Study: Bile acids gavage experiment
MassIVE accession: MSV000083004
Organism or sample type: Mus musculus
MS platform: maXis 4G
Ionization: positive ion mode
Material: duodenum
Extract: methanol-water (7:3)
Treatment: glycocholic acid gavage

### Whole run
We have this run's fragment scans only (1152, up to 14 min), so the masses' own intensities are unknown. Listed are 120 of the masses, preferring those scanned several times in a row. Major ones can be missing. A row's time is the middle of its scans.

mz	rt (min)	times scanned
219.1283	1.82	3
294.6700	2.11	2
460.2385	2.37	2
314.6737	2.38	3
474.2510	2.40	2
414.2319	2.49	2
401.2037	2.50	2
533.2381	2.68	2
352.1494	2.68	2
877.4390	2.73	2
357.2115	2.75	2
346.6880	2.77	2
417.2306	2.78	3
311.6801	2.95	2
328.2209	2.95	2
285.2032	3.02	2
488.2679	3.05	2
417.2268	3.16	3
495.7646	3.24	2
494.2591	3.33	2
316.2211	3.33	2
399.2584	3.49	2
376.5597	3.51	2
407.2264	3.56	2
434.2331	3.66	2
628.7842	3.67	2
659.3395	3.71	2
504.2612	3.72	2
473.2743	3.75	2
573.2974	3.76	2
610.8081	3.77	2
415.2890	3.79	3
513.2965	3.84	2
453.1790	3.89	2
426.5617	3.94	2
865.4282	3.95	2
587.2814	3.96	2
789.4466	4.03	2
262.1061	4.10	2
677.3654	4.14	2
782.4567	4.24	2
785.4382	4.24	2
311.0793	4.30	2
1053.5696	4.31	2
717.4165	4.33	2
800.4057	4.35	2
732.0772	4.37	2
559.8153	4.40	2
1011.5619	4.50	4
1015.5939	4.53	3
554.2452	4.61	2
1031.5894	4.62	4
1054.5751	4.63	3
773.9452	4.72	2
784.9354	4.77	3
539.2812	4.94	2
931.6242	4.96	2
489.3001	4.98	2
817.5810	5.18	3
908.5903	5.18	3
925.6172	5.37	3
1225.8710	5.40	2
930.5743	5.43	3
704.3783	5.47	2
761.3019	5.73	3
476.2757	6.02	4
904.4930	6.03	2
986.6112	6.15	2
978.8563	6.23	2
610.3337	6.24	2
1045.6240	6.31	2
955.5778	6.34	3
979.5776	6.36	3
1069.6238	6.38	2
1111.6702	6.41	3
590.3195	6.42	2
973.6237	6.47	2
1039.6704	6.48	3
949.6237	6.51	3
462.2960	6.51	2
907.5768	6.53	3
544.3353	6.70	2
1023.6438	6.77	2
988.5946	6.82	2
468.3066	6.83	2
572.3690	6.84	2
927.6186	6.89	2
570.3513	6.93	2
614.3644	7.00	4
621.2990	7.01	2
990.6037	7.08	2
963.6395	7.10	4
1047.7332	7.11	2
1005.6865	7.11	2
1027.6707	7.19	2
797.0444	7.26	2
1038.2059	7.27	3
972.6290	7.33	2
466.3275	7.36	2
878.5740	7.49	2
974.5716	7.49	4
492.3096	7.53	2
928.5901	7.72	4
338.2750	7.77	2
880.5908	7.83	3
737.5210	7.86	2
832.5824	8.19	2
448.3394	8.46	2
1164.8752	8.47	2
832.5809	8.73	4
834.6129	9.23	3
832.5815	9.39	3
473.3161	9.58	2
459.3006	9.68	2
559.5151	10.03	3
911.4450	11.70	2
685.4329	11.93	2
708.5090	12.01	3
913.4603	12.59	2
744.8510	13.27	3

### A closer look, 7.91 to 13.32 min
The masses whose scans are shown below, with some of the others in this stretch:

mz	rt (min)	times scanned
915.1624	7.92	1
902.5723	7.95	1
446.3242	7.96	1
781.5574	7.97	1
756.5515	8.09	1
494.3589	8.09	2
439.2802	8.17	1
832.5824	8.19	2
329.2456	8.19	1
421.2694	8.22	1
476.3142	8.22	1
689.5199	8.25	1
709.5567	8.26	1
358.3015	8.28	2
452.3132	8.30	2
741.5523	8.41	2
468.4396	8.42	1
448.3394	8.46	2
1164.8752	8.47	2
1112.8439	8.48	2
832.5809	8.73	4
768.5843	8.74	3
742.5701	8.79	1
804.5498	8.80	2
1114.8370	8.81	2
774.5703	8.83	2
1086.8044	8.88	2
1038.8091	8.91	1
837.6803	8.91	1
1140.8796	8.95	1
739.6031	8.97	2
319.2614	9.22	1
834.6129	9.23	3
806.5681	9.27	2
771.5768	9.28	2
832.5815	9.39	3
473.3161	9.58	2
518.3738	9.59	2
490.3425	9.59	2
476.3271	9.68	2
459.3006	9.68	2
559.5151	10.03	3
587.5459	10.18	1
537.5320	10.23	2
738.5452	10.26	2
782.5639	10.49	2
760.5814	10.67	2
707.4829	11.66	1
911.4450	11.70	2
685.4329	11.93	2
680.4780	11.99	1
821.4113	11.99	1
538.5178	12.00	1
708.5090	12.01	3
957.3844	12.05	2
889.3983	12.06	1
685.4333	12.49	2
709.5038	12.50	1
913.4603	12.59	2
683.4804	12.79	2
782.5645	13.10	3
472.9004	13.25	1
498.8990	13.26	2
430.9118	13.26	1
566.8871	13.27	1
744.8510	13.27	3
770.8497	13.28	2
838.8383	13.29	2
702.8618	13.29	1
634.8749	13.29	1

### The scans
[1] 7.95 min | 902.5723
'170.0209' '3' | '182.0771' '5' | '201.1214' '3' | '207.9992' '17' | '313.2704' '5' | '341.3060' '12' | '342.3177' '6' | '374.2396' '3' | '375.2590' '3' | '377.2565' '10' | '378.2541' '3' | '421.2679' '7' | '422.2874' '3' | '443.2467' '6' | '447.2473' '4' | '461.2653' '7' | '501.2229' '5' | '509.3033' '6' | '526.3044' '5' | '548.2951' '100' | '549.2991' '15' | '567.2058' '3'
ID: Likely the lipid PI 38:5 (C47H81O13P, [M+NH4]+). (p = 0.73).
Annotated peaks:
  341.3060 C21H41O3+
  461.2653 C23H42O7P+
  501.2229 C24H38O9P+
  509.3033 C28H46O6P+

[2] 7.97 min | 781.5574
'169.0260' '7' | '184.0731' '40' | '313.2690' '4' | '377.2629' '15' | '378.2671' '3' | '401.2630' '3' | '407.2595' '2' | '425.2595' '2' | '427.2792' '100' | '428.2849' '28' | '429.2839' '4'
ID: Best ion formula, uncertain: C44H79NO8P+. What was isolated is the M+1 isotope of that ion.

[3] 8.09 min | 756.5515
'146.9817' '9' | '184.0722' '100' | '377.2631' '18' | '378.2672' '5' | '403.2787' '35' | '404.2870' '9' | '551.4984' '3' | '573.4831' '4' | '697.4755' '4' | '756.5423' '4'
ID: C42H79NO8P+; most likely C42H78NO8P as [M+H]+. No structure assigned. This scan alone may not settle the call. (p = 0.91).
Annotated peaks:
  184.0722 C5H15NO4P+

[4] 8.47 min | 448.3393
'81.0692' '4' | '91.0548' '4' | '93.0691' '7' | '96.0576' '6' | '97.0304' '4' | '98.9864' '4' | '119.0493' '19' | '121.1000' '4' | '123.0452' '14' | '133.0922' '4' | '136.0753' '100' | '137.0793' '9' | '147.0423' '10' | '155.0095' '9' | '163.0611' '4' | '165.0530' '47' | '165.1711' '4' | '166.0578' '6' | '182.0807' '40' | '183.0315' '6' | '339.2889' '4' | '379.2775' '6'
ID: By mass alone: 136.0753 C8H10NO+, 93.0691 C7H9+.

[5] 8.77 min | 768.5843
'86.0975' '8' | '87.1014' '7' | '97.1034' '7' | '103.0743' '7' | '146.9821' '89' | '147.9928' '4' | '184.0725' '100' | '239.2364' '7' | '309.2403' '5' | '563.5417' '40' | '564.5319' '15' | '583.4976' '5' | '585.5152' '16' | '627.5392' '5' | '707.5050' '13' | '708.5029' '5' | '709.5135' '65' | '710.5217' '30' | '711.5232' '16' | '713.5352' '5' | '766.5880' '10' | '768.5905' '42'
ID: Best ion formula, uncertain: C44H83NO7P+. This scan alone may not settle the call. (p = 0.71).
Annotated peaks:
  103.0743 C5H11O2+
  184.0725 C5H15NO4P+
  239.2364 C16H31O+
  563.5417 C40H69N+•
  709.5135 C41H74O7P+ loss of C3H9N
  710.5217 C41H75O7P+•

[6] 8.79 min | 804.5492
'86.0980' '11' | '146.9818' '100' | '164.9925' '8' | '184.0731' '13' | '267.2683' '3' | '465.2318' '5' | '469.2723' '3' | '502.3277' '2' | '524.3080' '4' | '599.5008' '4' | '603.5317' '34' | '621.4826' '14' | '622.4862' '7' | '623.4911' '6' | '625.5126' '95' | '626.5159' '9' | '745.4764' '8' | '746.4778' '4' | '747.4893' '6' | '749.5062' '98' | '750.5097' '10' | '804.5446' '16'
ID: Ion formula C46H79NO8P+; adduct and structure open. This scan alone may not settle the call.

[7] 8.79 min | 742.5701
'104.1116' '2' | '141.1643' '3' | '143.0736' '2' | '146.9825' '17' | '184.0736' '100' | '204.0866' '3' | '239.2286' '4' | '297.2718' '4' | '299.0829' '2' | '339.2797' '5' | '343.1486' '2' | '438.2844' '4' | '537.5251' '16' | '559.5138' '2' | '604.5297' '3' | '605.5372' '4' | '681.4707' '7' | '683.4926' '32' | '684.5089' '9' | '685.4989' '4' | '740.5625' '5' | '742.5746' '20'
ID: Likely the lipid PC O-34:3 (C42H80NO7P, [M+H]+). (p = 0.73).
Annotated peaks:
  184.0736 C5H15NO4P+
  537.5251 C35H69O3+
  742.5746 C42H81NO7P+ precursor

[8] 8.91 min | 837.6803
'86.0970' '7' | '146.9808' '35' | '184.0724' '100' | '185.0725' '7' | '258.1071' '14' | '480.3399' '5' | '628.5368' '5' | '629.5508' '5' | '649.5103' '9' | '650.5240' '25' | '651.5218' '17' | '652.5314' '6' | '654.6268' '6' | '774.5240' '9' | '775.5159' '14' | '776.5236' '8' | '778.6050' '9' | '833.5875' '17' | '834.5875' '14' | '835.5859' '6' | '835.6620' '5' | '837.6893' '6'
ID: C49H94N2O6P+; most likely C49H93N2O6P as [M+H]+. No structure assigned. (p = 0.76). Class: Sphingolipids.
Annotated peaks:
  86.0970 C5H12N+
  184.0724 C5H15NO4P+
  650.5240 C39H73NO4P+
  651.5218 C38H72N2O4P+
  837.6893 C49H94N2O6P+ precursor

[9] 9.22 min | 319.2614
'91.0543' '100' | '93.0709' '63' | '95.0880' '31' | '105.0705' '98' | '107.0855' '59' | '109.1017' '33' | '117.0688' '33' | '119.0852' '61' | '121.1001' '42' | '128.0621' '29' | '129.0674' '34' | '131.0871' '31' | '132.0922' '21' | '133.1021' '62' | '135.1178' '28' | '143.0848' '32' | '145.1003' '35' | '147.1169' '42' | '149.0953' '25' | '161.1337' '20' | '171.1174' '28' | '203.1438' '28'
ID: Tentatively the lipid FA 20:4 methyl ester (C21H34O2, [M+H]+). (p = 0.56).
Annotated peaks:
  91.0543 C7H7+
  105.0705 C8H9+
  107.0855 C8H11+
  109.1017 C8H13+
  117.0688 C9H9+
  119.0852 C9H11+
  121.1001 C9H13+
  128.0621 C10H8+•
  143.0848 C11H11+
  145.1003 C11H13+
  147.1169 C11H15+
  149.0953 C10H13O+
  171.1174 C13H15+
  203.1438 C14H19O+

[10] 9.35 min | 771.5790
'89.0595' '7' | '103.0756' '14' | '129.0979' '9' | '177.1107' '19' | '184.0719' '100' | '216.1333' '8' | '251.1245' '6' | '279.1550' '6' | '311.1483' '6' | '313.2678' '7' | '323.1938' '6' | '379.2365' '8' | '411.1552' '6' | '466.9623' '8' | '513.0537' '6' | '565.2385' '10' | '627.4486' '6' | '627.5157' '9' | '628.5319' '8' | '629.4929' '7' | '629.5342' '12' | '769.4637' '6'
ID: By mass alone: 103.0756 C5H11O2+, 89.0595 C4H9O2+.

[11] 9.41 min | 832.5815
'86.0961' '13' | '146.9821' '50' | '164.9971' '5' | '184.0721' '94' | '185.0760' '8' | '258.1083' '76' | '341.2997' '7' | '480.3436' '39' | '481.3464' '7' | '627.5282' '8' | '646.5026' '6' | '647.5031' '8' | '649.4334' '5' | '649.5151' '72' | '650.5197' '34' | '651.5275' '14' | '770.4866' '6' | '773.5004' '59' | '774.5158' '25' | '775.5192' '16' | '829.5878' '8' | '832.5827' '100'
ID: Best ion formula, uncertain: C46H84NNaO8P+. (p = 0.61).
Annotated peaks:
  86.0961 C5H12N+
  146.9821 C2H5NaO4P+
  647.5031 C43H67O4+
  774.5158 C43H76NaO8P+•
  832.5827 C46H84NNaO8P+ precursor

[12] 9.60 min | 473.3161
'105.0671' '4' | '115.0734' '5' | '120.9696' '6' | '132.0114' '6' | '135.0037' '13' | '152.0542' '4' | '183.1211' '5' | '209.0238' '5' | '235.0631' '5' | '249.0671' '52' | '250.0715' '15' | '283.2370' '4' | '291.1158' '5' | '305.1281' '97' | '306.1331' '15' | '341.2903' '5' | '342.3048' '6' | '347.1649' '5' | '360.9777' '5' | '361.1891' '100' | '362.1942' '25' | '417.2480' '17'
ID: Best ion formula, uncertain: C29H46O3P+. This ion alone may not settle the call. Much of the strong signal is not assigned to this ion.

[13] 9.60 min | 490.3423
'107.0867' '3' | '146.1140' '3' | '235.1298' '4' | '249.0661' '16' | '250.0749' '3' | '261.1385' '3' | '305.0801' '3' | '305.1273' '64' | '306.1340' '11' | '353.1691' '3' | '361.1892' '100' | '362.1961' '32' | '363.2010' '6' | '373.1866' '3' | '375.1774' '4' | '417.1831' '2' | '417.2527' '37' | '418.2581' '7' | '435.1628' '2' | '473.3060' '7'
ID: Best ion formula, uncertain: C29H49NO3P+. This scan alone may not settle the call.

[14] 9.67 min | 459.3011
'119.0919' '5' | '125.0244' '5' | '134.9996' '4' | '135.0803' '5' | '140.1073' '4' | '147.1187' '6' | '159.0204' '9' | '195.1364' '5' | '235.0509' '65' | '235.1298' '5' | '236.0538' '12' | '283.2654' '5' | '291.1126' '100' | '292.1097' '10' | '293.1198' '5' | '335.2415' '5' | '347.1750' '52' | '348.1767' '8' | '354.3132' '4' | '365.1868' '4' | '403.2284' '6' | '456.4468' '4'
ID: Best ion formula, uncertain: C28H44O3P+. This ion alone may not settle the call.

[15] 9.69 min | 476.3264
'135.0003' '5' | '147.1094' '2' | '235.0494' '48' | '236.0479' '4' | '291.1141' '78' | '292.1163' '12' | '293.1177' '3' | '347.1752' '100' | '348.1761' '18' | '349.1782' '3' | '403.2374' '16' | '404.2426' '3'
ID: Best ion formula, uncertain: C28H47NO3P+.

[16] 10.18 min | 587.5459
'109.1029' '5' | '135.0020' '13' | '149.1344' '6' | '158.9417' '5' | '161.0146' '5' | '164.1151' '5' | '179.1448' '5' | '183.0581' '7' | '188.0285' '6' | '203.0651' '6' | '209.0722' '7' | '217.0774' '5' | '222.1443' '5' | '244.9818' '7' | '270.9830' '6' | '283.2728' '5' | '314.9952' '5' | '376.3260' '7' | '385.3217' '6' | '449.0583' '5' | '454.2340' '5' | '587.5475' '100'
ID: Best ion formula, uncertain: C36H72N2NaO2+. This ion alone may not settle the call.

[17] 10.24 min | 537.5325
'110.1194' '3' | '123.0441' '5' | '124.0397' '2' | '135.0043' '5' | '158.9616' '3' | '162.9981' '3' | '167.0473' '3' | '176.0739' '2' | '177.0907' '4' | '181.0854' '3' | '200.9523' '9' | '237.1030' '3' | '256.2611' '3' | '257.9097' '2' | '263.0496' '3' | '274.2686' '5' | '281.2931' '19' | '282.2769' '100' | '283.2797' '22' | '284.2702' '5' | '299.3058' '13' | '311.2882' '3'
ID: Ion formula C34H69N2O2+; adduct and structure open. This scan alone may not settle the call.

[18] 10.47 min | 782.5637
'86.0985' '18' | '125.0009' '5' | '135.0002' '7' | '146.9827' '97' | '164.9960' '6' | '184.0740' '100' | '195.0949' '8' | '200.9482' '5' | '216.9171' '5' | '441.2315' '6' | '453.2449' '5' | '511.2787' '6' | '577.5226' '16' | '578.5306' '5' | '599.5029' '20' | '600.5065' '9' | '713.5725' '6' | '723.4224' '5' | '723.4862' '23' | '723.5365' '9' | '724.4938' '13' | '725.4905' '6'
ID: Best ion formula, uncertain: C44H81NO8P+. This scan alone may not settle the call.

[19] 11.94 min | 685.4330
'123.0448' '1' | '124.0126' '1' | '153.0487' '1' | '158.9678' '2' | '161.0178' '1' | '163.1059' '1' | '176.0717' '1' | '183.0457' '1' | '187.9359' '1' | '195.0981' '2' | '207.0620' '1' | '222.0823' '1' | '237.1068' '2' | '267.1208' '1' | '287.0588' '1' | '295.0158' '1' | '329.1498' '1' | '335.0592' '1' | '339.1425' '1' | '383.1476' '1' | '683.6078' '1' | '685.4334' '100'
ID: Best ion formula, uncertain: C42H63NaO4P+. This ion alone may not settle the call.

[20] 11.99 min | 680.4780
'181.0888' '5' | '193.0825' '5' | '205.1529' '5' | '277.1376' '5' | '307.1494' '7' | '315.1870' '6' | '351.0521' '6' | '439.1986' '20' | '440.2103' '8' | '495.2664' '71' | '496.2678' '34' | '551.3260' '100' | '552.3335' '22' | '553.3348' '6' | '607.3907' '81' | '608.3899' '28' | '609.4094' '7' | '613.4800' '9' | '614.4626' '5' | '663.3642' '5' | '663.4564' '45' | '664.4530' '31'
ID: [M+NH4]+ of C42H63O4P, probably Tris(2,4-di-tert-butylphenyl)phosphate, CC(C)(C)c1ccc(OP(=O)(Oc2ccc(C(C)(C)C)cc2C(C)(C)C)Oc2ccc(C(C)(C)C)cc2C(C)(C)C)c(C(C)(C)C)c1. (p = 0.73).
Candidates for C42H63O4P [M+NH4]+, with the chance of each:
  Tris(2,4-di-tert-butylphenyl)phosphate, CC(C)(C)c1ccc(OP(=O)(Oc2ccc(C(C)(C)C)cc2C(C)(C)C)Oc2ccc(C(C)(C)C)cc2C(C)(C)C)c(C(C)(C)C)c1 0.73
  not listed 0.27
Annotated peaks:
  495.2664 C30H40O4P+
  551.3260 C34H48O4P+
  607.3907 C38H56O4P+ loss of C4H11N

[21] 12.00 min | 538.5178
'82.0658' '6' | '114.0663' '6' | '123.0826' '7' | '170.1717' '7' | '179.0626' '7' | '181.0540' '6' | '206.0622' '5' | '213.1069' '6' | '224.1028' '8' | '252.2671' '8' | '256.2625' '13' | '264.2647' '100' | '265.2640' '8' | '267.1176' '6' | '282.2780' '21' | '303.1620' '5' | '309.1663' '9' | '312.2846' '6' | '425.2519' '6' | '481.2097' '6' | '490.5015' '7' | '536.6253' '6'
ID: Ion formula C34H68NO3+; adduct and structure open. Much of the strong signal is not assigned to this ion.

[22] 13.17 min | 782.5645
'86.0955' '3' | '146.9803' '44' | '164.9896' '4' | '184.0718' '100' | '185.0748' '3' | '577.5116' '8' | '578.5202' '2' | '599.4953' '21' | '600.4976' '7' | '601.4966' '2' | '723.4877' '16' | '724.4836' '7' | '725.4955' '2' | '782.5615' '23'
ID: Ion formula C42H82NNaO8P+; adduct and structure open.

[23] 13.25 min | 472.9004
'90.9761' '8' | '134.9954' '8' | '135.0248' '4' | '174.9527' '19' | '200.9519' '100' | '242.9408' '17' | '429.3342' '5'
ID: Reads as inorganic or metal-containing ion. (p = 0.80)

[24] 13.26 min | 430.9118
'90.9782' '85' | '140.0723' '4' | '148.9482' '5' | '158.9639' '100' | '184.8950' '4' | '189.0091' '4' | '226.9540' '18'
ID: Reads as salt cluster ion. (p = 0.84)

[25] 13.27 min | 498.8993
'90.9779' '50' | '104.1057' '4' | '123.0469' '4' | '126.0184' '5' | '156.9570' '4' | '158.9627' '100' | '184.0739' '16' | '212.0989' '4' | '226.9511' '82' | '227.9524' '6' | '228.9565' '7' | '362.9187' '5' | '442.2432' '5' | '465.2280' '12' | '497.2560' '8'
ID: Reads as salt cluster ion. (p = 0.96)

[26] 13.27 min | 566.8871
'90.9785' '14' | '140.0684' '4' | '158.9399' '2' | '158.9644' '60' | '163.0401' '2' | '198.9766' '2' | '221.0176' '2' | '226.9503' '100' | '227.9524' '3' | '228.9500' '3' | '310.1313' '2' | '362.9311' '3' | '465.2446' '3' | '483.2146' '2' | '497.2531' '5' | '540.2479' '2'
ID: Reads as salt cluster ion. (p = 0.80)

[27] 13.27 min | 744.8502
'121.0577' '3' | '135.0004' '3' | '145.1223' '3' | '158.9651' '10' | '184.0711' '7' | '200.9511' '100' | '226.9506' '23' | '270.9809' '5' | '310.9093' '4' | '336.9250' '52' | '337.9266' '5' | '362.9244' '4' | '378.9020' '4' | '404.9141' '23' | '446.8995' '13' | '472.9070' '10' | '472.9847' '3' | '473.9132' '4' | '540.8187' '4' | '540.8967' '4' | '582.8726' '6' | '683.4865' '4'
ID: Likely salt cluster ion: C8H13O22PNa11+. (p = 0.62)

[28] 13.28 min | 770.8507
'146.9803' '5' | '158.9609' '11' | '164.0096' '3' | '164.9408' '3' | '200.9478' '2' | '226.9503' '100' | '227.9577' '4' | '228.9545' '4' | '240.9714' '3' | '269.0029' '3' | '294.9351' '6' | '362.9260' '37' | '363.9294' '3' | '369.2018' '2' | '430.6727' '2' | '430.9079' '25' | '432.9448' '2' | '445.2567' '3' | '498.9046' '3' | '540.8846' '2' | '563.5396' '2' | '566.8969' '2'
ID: Reads as salt cluster ion. This scan alone may not settle the call. (p = 0.88)

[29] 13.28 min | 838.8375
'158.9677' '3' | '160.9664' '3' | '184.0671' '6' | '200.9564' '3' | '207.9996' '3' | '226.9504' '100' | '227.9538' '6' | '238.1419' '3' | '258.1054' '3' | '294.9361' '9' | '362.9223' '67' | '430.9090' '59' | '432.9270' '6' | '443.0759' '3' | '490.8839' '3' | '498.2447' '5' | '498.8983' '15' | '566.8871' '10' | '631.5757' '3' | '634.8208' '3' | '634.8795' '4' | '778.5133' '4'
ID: Reads as salt cluster ion. (p = 0.89)

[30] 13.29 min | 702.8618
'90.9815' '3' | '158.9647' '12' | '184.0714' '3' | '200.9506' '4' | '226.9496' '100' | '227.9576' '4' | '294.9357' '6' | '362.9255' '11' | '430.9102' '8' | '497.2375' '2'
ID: Candidate ion formulas, none certain: C14H15BrCl2N2NaO20+, score 0.64. If right, neutral C14H15BrCl2N2O20, [M+Na]+.

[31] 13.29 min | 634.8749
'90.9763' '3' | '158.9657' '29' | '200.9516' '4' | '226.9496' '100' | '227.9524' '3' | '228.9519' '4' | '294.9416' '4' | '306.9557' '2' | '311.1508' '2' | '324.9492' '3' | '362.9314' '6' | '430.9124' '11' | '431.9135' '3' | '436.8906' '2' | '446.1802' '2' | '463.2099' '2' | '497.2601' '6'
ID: Reads as salt cluster ion. (p = 0.80)

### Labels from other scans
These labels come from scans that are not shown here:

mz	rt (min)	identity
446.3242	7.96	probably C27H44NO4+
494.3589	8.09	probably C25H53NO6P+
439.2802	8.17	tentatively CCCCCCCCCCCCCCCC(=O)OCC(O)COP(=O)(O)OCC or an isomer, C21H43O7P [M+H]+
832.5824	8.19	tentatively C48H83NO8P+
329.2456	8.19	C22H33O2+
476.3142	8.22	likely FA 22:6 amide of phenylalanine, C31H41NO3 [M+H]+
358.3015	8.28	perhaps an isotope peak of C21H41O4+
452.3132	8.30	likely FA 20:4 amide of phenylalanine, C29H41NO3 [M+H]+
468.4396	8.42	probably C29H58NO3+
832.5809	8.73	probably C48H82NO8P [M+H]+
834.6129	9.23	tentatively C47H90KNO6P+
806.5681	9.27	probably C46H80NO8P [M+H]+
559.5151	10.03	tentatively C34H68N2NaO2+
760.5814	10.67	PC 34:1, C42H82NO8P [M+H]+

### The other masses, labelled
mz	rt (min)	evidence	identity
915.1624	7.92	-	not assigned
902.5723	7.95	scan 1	likely PI 38:5, C47H81O13P [M+NH4]+
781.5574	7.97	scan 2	perhaps an isotope peak of C44H79NO8P+
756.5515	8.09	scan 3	probably C42H78NO8P [M+H]+
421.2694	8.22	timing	probably [M+H-H2O]+ of the molecule that gives 439.2802 (tentatively CCCCCCCCCCCCCCCC(=O)OCC(O)COP(=O)(O)OCC or an isomer)
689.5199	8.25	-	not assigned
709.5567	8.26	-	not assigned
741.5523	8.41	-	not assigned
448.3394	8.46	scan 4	not assigned
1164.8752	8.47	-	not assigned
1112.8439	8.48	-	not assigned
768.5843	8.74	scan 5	tentatively C44H83NO7P+
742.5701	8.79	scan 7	likely PC O-34:3, C42H80NO7P [M+H]+
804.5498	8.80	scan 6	probably C46H79NO8P+
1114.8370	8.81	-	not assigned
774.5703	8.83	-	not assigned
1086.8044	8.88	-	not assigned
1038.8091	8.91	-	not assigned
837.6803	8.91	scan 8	probably C49H93N2O6P [M+H]+
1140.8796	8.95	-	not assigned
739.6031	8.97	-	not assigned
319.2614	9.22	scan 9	tentatively FA 20:4 methyl ester, C21H34O2 [M+H]+
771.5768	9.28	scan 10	not assigned
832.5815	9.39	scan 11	tentatively C46H84NNaO8P+
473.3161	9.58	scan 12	tentatively C29H46O3P+ (the spectrum may be mixed)
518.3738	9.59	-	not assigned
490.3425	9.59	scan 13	tentatively C29H49NO3P+
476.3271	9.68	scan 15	tentatively C28H47NO3P+
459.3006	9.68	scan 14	tentatively C28H44O3P+
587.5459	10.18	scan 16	tentatively C36H72N2NaO2+
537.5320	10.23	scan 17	probably C34H69N2O2+
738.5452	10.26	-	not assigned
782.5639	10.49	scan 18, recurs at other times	tentatively C44H81NO8P+ (perhaps background, or a peak's tail)
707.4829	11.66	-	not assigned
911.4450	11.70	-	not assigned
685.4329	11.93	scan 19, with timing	probably [M+Na]+ of the molecule that gives 680.4780 (likely Tris(2,4-di-tert-butylphenyl)phosphate), usually a lab contaminant
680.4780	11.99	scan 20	likely Tris(2,4-di-tert-butylphenyl)phosphate, C42H63O4P [M+NH4]+, usually a lab contaminant
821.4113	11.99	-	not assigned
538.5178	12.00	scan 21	probably C34H68NO3+ (the spectrum may be mixed)
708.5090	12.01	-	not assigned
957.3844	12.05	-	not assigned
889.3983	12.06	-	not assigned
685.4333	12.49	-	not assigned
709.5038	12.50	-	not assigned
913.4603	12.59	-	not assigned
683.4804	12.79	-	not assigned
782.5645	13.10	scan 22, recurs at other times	probably C42H82NNaO8P+ (perhaps background, or a peak's tail)
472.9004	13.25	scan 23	probably an inorganic or metal-containing ion
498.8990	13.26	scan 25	probably a salt cluster ion
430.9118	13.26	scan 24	probably a salt cluster ion
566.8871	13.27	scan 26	probably a salt cluster ion
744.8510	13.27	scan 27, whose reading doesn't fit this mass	not assigned
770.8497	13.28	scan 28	probably a salt cluster ion
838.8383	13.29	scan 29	probably a salt cluster ion
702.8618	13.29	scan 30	not assigned
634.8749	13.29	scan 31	probably a salt cluster ion

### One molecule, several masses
- At 8.17 min, 2 masses probably come from one molecule, tentatively CCCCCCCCCCCCCCCC(=O)OCC(O)COP(=O)(O)OCC or an isomer (C21H43O7P): 439.2802 [M+H]+ and 421.2694 [M+H-H2O]+.
- At 11.99 min, 2 masses probably come from one molecule, likely Tris(2,4-di-tert-butylphenyl)phosphate (C42H63O4P), usually a lab contaminant: 680.4780 [M+NH4]+ and 685.4329 [M+Na]+.